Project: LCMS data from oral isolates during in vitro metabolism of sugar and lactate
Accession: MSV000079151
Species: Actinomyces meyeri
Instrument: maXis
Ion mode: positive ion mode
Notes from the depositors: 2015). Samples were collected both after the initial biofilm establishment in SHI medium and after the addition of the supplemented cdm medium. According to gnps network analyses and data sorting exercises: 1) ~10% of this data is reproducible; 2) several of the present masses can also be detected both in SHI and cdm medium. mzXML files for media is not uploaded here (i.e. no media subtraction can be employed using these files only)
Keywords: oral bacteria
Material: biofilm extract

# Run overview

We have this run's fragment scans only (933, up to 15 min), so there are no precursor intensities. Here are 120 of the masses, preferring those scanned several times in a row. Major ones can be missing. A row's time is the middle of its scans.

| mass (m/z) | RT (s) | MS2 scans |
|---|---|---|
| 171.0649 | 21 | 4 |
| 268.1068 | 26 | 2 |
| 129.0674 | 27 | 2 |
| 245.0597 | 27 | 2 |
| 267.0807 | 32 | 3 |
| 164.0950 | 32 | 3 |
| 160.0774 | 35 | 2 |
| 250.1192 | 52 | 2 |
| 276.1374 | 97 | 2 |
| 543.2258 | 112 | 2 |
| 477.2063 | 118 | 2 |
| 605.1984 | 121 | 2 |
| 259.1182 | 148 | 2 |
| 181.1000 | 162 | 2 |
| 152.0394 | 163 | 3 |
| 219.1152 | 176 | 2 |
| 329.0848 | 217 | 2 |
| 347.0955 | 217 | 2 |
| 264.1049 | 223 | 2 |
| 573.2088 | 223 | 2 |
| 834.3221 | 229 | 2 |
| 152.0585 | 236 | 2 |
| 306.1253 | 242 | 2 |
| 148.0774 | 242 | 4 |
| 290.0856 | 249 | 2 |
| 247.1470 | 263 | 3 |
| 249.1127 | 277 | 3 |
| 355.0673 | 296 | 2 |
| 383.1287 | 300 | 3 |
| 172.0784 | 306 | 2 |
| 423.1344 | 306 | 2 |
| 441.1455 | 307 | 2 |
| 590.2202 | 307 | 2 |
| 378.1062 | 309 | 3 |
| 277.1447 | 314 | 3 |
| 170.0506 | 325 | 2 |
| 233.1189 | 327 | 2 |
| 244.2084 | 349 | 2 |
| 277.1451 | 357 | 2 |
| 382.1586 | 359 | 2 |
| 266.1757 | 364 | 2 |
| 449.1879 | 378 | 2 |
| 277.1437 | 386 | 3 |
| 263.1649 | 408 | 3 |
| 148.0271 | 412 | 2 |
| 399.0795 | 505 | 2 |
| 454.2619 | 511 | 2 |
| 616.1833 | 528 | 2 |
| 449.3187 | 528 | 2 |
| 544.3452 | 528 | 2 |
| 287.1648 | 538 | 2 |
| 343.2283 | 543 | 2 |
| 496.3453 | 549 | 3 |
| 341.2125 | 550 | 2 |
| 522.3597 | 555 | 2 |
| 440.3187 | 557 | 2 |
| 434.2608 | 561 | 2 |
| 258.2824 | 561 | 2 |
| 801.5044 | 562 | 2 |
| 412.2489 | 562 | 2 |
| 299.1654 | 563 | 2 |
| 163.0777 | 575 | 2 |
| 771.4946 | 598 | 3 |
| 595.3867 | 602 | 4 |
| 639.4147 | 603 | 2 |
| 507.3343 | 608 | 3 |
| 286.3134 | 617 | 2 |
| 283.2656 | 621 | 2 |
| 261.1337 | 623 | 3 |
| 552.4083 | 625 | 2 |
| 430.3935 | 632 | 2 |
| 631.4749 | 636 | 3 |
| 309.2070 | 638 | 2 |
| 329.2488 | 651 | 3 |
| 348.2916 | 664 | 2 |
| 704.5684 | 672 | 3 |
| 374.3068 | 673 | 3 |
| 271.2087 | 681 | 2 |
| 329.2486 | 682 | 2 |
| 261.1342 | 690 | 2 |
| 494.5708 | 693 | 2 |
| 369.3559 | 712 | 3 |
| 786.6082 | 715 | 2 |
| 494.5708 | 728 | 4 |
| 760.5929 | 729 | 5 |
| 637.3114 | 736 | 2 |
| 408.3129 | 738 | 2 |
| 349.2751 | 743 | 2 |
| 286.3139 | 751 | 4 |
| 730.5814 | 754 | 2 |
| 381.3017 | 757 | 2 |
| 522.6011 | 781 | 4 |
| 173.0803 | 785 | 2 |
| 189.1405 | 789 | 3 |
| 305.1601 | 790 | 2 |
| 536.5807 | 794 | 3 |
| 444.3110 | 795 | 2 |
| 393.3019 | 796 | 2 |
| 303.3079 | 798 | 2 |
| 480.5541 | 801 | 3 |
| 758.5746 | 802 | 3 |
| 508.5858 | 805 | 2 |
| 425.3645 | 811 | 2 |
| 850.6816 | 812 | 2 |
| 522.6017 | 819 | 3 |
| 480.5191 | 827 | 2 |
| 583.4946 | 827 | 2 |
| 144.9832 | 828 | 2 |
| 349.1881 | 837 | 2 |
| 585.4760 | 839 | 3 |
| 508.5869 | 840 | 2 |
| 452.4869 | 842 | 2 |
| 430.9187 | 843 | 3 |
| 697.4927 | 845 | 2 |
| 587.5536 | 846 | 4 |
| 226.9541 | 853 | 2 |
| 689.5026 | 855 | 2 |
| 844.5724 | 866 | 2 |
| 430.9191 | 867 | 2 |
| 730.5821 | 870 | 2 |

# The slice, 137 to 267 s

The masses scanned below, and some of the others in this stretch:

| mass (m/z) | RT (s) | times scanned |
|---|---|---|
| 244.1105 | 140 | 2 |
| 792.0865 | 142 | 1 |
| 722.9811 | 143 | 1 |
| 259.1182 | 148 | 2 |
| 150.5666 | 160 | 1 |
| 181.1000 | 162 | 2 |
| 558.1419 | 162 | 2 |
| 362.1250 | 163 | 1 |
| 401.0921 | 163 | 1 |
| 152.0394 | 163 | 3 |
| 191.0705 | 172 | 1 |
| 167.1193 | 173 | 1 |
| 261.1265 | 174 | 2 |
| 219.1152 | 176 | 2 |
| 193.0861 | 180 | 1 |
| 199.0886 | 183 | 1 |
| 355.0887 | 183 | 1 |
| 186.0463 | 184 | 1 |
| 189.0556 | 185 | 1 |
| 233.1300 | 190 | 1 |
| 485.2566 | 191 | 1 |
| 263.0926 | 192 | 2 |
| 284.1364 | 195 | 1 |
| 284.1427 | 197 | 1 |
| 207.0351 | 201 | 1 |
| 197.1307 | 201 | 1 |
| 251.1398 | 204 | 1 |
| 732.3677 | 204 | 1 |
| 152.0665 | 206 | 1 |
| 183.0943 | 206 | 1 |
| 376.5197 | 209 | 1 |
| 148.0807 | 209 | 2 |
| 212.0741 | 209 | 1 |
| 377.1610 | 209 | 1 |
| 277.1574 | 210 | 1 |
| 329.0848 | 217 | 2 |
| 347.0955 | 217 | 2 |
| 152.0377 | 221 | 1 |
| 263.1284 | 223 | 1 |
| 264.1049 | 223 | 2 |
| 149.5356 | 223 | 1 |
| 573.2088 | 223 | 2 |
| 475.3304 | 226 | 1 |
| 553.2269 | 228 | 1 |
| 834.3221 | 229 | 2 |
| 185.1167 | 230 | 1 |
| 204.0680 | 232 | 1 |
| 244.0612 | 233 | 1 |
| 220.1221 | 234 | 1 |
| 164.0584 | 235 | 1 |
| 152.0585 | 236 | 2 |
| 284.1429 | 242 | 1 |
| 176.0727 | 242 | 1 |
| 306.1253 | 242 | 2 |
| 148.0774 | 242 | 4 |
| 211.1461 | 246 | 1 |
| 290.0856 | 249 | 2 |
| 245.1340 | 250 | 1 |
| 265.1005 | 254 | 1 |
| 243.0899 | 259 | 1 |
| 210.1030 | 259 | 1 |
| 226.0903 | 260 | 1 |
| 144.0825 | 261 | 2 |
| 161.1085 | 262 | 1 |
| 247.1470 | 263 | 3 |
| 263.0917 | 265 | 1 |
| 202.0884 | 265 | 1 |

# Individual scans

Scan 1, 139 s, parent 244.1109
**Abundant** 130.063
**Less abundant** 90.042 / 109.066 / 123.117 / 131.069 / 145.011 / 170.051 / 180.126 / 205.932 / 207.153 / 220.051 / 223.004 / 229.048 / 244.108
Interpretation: Ion formula probably C13H14N3O2+. A better scan would help confirm this. Some main peaks are unassigned, so the spectrum may be mixed.

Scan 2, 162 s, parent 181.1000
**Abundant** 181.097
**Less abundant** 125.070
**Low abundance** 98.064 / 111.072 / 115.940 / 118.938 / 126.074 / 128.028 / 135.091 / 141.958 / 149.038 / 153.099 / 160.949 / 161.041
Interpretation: Ion formula probably C9H13N2O2+. A better scan would help confirm this.

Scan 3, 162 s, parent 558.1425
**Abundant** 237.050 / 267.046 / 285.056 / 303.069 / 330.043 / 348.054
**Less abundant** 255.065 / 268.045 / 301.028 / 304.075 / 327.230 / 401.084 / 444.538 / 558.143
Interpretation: Candidate ion formulas, none certain: C21H29NNaO15+ 0.21. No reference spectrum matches.

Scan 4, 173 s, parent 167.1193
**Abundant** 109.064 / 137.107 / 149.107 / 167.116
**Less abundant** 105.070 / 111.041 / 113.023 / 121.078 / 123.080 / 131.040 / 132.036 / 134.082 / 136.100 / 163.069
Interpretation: Ion formula probably C9H15N2O+.

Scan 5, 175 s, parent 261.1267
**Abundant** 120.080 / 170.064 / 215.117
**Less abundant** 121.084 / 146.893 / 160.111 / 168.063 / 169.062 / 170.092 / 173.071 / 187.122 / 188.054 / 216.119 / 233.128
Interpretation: Ion formula probably C14H17N2O3+. A better scan would help confirm this.

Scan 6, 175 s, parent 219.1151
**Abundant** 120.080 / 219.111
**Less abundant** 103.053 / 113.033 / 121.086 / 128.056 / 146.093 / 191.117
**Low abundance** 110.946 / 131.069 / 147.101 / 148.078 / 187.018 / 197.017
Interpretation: Ion formula probably C12H15N2O2+.
Chance of each structure for C12H14N2O2 [M+H]+: Rogletimide, CCC1(c2ccncc2)CCC(=O)NC1=O (0.24); Cyclo(L-Phe-Ala), CC1NC(=O)C(Cc2ccccc2)NC1=O (0.03); other (0.73)
Assigned peaks: m/z 103.053 C8H7+ loss of C4H8N2O2; m/z 113.033 C4H5N2O2+ loss of C8H10; m/z 120.080 C8H10N+ loss of C4H5NO2; m/z 191.117 C11H15N2O+ loss of CO

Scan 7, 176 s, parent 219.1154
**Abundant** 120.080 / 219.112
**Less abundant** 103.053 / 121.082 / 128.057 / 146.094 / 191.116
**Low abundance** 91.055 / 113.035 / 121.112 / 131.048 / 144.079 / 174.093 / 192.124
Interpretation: Likely formula C12H14N2O2 ([M+H]+, ion C12H15N2O2+). Class: Carboxylic acids and derivatives.
Chance of each structure for C12H14N2O2 [M+H]+: Cyclo(L-Phe-Ala), CC1NC(=O)C(Cc2ccccc2)NC1=O (0.45); other (0.55)
Assigned peaks: m/z 91.055 C7H7+ loss of C5H8N2O2; m/z 103.053 C8H7+ loss of C4H8N2O2; m/z 113.035 C4H5N2O2+ loss of C8H10; m/z 120.080 C8H10N+ loss of C4H5NO2; m/z 131.048 C9H7O+ loss of C3H8N2O; m/z 144.079 C10H10N+ loss of C2H5NO2; m/z 146.094 C10H12N+ loss of C2H3NO2; m/z 174.093 C11H12NO+ loss of CH3NO; m/z 191.116 C11H15N2O+ loss of CO; m/z 219.112 C12H15N2O2+ (precursor)

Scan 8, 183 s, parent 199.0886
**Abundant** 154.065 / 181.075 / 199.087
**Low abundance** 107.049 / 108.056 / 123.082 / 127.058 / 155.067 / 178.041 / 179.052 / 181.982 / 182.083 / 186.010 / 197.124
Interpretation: Likely formula C12H10N2O ([M+H]+, ion C12H11N2O+).
Chance of each structure for C12H10N2O [M+H]+: OCc1nccc2c1[nH]c1ccccc12 (0.16); 9H-pyrido[3,4-b]indol-3-ylmethanol, OCc1cc2c(cn1)[nH]c1ccccc12 (0.06); other (0.78)
Assigned peaks: m/z 107.049 C7H7O+ loss of C5H4N2; m/z 154.065 C11H8N+ loss of CH3NO; m/z 181.075 C12H9N2+ loss of H2O; m/z 199.087 C12H11N2O+ (precursor)

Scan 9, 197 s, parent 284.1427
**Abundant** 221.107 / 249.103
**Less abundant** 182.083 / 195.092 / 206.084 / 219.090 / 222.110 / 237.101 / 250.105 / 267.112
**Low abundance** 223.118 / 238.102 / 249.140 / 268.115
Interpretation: Likely formula C16H17N3O2 ([M+H]+, ion C16H18N3O2+). Class: Harmala alkaloids.
Chance of each structure for C16H17N3O2 [M+H]+: NC(=O)C(CCO)Cc1nccc2c1[nH]c1ccccc12 (in silico) (0.16); other (0.84)
Assigned peaks: m/z 195.092 C13H11N2+ loss of C3H7NO2; m/z 219.090 C15H11N2+; m/z 221.107 C15H13N2+ loss of CH5NO2; m/z 237.101 C15H13N2O+ loss of CH5NO; m/z 249.103 C16H13N2O+ loss of H2O + NH3; m/z 267.112 C16H15N2O2+ loss of NH3

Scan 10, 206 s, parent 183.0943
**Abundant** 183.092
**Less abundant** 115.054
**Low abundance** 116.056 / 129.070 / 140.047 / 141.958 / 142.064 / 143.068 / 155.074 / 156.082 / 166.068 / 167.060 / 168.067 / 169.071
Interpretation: C12H10N2, seen as [M+H]+; assigned to Harman, Cc1nccc2c1[nH]c1ccccc12. Class: Harmala alkaloids.
Chance of each structure for C12H10N2 [M+H]+: Harman, Cc1nccc2c1[nH]c1ccccc12 (0.92); other (0.08)
Assigned peaks: m/z 115.054 C9H7+ loss of C3H4N2; m/z 129.070 C10H9+ loss of C2H2N2; m/z 142.064 C10H8N+ loss of C2H3N; m/z 167.060 C11H7N2+ loss of CH4; m/z 183.092 C12H11N2+ (precursor)

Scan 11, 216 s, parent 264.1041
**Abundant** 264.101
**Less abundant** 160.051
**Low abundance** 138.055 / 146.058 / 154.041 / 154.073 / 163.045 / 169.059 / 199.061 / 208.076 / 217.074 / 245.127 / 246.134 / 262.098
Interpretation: No confident formula. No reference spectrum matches.

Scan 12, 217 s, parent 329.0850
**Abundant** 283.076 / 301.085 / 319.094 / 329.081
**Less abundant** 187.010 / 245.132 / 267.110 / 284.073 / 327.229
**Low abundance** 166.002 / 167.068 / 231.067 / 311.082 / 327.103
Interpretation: Mass differences fit CO to 301.085, CH2O2 to 283.076. No confident formula. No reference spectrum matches.

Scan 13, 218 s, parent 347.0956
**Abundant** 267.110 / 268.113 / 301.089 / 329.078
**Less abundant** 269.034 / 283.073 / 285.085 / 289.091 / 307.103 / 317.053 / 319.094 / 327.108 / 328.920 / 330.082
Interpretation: Ion formula probably C21H15O5+. A better scan would help confirm this. Some main peaks are unassigned, so the spectrum may be mixed.

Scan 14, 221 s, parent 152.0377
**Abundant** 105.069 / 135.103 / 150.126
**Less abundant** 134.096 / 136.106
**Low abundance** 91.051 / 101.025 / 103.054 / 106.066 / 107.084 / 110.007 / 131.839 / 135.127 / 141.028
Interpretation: No confident formula. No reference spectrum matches.

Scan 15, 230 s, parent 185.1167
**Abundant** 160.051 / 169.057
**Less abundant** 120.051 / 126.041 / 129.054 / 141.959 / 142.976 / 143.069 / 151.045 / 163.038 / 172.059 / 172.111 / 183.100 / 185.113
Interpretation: Mass differences fit C3H6 to 143.069, C4H8 to 129.054, C3H9N to 126.041. No confident formula. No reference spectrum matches.

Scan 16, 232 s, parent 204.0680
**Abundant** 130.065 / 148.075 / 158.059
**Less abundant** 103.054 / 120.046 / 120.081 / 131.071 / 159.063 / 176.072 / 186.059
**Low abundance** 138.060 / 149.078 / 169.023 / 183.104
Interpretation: Likely formula C11H9NO3 ([M+H]+, ion C11H10NO3+).
Chance of each structure for C11H9NO3 [M+H]+: Indole-3-pyrubate, O=C(O)C(=O)Cc1c[nH]c2ccccc12 (0.17); other (0.83)
Assigned peaks: m/z 103.054 C8H7+ loss of C3H3NO3; m/z 120.081 C8H10N+ loss of C3O3; m/z 130.065 C9H8N+ loss of C2H2O3; m/z 148.075 C9H10NO+ loss of C2O2; m/z 158.059 C10H8NO+ loss of CH2O2; m/z 176.072 C10H10NO2+ loss of CO

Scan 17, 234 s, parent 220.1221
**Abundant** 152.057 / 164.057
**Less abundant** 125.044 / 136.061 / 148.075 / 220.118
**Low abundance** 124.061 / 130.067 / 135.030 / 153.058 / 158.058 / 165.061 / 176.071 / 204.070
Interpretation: Likely formula C10H13N5O ([M+H]+, ion C10H14N5O+).
Chance of each structure for C10H13N5O [M+H]+: 8-oxo-isopentenyladenine, CC(C)=CCNc1ncnc2[nH]c(=O)[nH]c12 (0.42); 6-(3-methylbut-2-enylimino)-3,5-dihydropurin-2-one, CC(C)=CCN=C1NC(=O)NC2=NC=NC21 (0.18); other (0.40)
Assigned peaks: m/z 125.044 C4H5N4O+ loss of C6H9N; m/z 135.030 C5H3N4O+ loss of C5H11N; m/z 136.061 C5H6N5+ loss of C5H8O; m/z 152.057 C5H6N5O+ loss of C5H8; m/z 164.057 C6H6N5O+ loss of C4H8; m/z 220.118 C10H14N5O+ (precursor)

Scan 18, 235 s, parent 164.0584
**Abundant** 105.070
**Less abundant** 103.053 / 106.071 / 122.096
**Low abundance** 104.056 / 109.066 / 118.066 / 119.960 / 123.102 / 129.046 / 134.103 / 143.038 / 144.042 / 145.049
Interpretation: Ion formula probably C6H6N5O+. Possibly formed in the source. Some main peaks are unassigned, so the spectrum may be mixed.

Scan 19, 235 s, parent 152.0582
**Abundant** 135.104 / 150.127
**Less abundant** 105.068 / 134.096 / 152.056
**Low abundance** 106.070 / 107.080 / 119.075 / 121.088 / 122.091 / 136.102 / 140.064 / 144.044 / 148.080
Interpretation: The ion is C5H6N5O+. A better scan would help confirm this. Some main peaks are unassigned, so the spectrum may be mixed.

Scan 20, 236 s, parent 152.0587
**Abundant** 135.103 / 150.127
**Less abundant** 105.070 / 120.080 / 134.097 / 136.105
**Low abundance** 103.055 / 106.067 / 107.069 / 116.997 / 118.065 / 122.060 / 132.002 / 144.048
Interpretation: The ion is C5H6N5O+. Some main peaks are unassigned, so the spectrum may be mixed.

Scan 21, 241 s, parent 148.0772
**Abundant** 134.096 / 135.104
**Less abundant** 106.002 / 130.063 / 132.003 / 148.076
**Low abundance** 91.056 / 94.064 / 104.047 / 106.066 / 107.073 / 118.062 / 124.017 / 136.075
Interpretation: The ion is C9H10NO+. Possibly formed in the source. Some main peaks are unassigned, so the spectrum may be mixed.

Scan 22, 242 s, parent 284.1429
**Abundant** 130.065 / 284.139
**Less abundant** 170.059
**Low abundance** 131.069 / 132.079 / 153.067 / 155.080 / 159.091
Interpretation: [M+H]+ of C16H17N3O2: cyclo(L-Trp-L-Pro), O=C1NC(Cc2c[nH]c3ccccc23)C(=O)N2CCCC12, or an isomer much like it. Class: Carboxylic acids and derivatives.
Assigned peaks: m/z 130.065 C9H8N+ loss of C7H10N2O2; m/z 132.079 C9H10N+ loss of C7H8N2O2; m/z 159.091 C10H11N2+ loss of C6H7NO2; m/z 170.059 C11H8NO+ loss of C5H10N2O; m/z 284.139 C16H18N3O2+ (precursor)

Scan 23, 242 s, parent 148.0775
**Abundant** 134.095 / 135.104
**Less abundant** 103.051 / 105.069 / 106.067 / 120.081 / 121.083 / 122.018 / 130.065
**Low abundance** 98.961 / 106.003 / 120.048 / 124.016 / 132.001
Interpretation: The ion is C9H10NO+. Possibly formed in the source. Some main peaks are unassigned, so the spectrum may be mixed.

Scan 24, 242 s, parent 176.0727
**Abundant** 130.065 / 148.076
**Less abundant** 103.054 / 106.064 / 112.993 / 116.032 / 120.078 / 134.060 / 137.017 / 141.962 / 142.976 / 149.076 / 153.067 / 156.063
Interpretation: Likely formula C10H9NO2 ([M+H]+, ion C10H10NO2+).
Assigned peaks: m/z 103.054 C8H7+ loss of C2H3NO2; m/z 106.064 C7H8N+ loss of C3H2O2; m/z 130.065 C9H8N+ loss of CH2O2; m/z 134.060 C8H8NO+ loss of C2H2O; m/z 148.076 C9H10NO+ loss of CO

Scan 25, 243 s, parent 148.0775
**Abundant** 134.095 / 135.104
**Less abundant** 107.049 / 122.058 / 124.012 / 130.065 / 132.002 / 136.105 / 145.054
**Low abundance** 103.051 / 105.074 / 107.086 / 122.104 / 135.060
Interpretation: The ion is C9H10NO+. Possibly formed in the source. Some main peaks are unassigned, so the spectrum may be mixed.

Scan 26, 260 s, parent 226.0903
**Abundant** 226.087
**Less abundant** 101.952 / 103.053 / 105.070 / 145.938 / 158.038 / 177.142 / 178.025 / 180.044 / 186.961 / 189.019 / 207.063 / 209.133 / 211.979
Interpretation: No confident formula. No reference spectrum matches.

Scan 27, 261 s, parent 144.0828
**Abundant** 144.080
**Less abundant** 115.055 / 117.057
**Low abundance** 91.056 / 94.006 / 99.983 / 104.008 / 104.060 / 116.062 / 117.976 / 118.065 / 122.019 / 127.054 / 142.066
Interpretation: Ion formula probably C10H10N+.

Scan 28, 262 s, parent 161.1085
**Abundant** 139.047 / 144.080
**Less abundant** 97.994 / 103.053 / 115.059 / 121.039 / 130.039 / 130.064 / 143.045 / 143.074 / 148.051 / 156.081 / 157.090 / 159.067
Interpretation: Ion formula probably C10H13N2+. Some main peaks are unassigned, so the spectrum may be mixed.

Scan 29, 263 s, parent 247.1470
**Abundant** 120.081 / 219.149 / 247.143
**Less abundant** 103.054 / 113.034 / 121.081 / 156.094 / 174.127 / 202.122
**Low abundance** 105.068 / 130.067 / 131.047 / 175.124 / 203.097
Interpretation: Ion formula probably C14H19N2O2+. Class: Carboxylic acids and derivatives.
Assigned peaks: m/z 103.054 C8H7+ loss of C6H12N2O2; m/z 105.068 C8H9+ loss of C6H10N2O2; m/z 113.034 C4H5N2O2+ loss of C10H14; m/z 120.081 C8H10N+ loss of C6H9NO2; m/z 131.047 C9H7O+ loss of C5H12N2O; m/z 174.127 C12H16N+ loss of C2H3NO2; m/z 175.124 C11H15N2+ loss of C3H4O2; m/z 202.122 C13H16NO+ loss of CH3NO; m/z 219.149 C13H19N2O+ loss of CO; m/z 247.143 C14H19N2O2+ (precursor)

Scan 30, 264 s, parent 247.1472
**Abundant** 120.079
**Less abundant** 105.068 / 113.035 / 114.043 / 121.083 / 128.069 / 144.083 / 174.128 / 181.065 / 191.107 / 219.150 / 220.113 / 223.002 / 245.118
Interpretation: Ion formula probably C14H19N2O2+. A better scan would help confirm this.
Assigned peaks: m/z 105.068 C8H9+ loss of C6H10N2O2; m/z 113.035 C4H5N2O2+ loss of C10H14; m/z 120.079 C8H10N+ loss of C6H9NO2; m/z 128.069 C6H10NO2+ loss of C8H9N; m/z 174.128 C12H16N+ loss of C2H3NO2; m/z 191.107 C12H15O2+ loss of C2H4N2; m/z 219.150 C13H19N2O+ loss of CO

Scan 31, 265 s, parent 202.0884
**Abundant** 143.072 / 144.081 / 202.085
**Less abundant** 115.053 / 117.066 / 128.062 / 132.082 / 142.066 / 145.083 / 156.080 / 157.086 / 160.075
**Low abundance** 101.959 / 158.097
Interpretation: Ion formula probably C12H12NO2+. The call may need more than this one scan.
Chance of each structure for C12H11NO2 [M+H]+: quinolin-4-ylmethyl acetate, CC(=O)OCc1ccnc2ccccc12 (0.29); other (0.71)
Assigned peaks: m/z 115.053 C9H7+ loss of C3H5NO2; m/z 132.082 C9H10N+ loss of C3H2O2; m/z 142.066 C10H8N+ loss of C2H4O2; m/z 144.081 C10H10N+ loss of C2H2O2; m/z 156.080 C11H10N+ loss of CH2O2; m/z 158.097 C11H12N+ loss of CO2; m/z 160.075 C10H10NO+ loss of C2H2O

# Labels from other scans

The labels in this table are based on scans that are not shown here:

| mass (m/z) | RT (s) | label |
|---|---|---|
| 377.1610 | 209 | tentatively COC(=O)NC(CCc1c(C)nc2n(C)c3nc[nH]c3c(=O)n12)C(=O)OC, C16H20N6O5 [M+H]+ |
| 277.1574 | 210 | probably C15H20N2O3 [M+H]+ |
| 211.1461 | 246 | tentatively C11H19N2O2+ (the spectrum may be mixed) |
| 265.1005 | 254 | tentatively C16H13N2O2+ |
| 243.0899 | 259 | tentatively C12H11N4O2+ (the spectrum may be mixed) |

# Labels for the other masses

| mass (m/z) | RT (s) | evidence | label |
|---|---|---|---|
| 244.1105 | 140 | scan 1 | tentatively C13H14N3O2+ (the spectrum may be mixed) |
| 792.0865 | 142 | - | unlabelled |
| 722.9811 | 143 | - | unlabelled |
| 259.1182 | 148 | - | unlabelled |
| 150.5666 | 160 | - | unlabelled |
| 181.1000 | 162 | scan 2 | tentatively C9H13N2O2+ |
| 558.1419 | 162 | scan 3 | unlabelled |
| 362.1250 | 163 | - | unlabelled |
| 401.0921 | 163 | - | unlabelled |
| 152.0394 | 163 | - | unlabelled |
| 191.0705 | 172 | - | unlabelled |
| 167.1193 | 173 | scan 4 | tentatively C9H15N2O+ |
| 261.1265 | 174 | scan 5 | tentatively C14H17N2O3+ |
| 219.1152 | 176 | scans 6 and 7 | probably C12H14N2O2 [M+H]+ |
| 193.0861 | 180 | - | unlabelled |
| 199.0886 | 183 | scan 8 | probably C12H10N2O [M+H]+ |
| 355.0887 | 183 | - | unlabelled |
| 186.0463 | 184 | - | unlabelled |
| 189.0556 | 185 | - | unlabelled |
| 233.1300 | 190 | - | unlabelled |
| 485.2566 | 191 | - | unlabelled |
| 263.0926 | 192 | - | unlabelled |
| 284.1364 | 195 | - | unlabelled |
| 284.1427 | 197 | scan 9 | probably C16H17N3O2 [M+H]+ |
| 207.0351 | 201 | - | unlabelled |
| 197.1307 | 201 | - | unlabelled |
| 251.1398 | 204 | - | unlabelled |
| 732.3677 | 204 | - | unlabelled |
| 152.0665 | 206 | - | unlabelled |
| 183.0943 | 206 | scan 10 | Harman, C12H10N2 [M+H]+ |
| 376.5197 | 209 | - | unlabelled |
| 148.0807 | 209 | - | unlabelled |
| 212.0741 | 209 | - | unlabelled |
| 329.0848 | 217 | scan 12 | unlabelled |
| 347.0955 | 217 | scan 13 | tentatively C21H15O5+ (the spectrum may be mixed) |
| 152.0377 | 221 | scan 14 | unlabelled |
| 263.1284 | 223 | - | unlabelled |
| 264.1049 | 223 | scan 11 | unlabelled |
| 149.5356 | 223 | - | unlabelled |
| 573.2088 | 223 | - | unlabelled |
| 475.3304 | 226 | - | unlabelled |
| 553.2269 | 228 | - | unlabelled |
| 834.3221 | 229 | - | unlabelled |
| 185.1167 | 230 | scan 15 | unlabelled |
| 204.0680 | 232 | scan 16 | probably C11H9NO3 [M+H]+ |
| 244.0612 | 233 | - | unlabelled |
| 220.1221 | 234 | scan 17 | probably C10H13N5O [M+H]+ |
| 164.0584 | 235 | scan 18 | tentatively C6H6N5O+ (the spectrum may be mixed) |
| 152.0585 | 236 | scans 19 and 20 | probably C5H6N5O+ (the spectrum may be mixed) |
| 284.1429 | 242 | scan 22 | cyclo(L-Trp-L-Pro) or an isomer, C16H17N3O2 [M+H]+ |
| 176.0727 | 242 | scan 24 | probably C10H9NO2 [M+H]+ |
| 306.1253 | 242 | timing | probably [M+Na]+ of the molecule that gives 284.1429 (cyclo(L-Trp-L-Pro) or an isomer) |
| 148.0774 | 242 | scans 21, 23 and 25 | probably C9H10NO+ (the spectrum may be mixed) |
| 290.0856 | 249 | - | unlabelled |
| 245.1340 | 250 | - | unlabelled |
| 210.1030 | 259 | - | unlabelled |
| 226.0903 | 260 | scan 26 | unlabelled |
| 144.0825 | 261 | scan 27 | tentatively C10H10N+ |
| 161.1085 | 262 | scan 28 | tentatively C10H13N2+ (the spectrum may be mixed) |
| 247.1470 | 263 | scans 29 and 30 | tentatively C14H19N2O2+ |
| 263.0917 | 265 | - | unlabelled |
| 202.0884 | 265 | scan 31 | tentatively C12H12NO2+ |

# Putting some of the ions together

- At 242 s, 2 masses probably come from one molecule, cyclo(L-Trp-L-Pro) or an isomer (C16H17N3O2): 284.1429 [M+H]+ and 306.1253 [M+Na]+.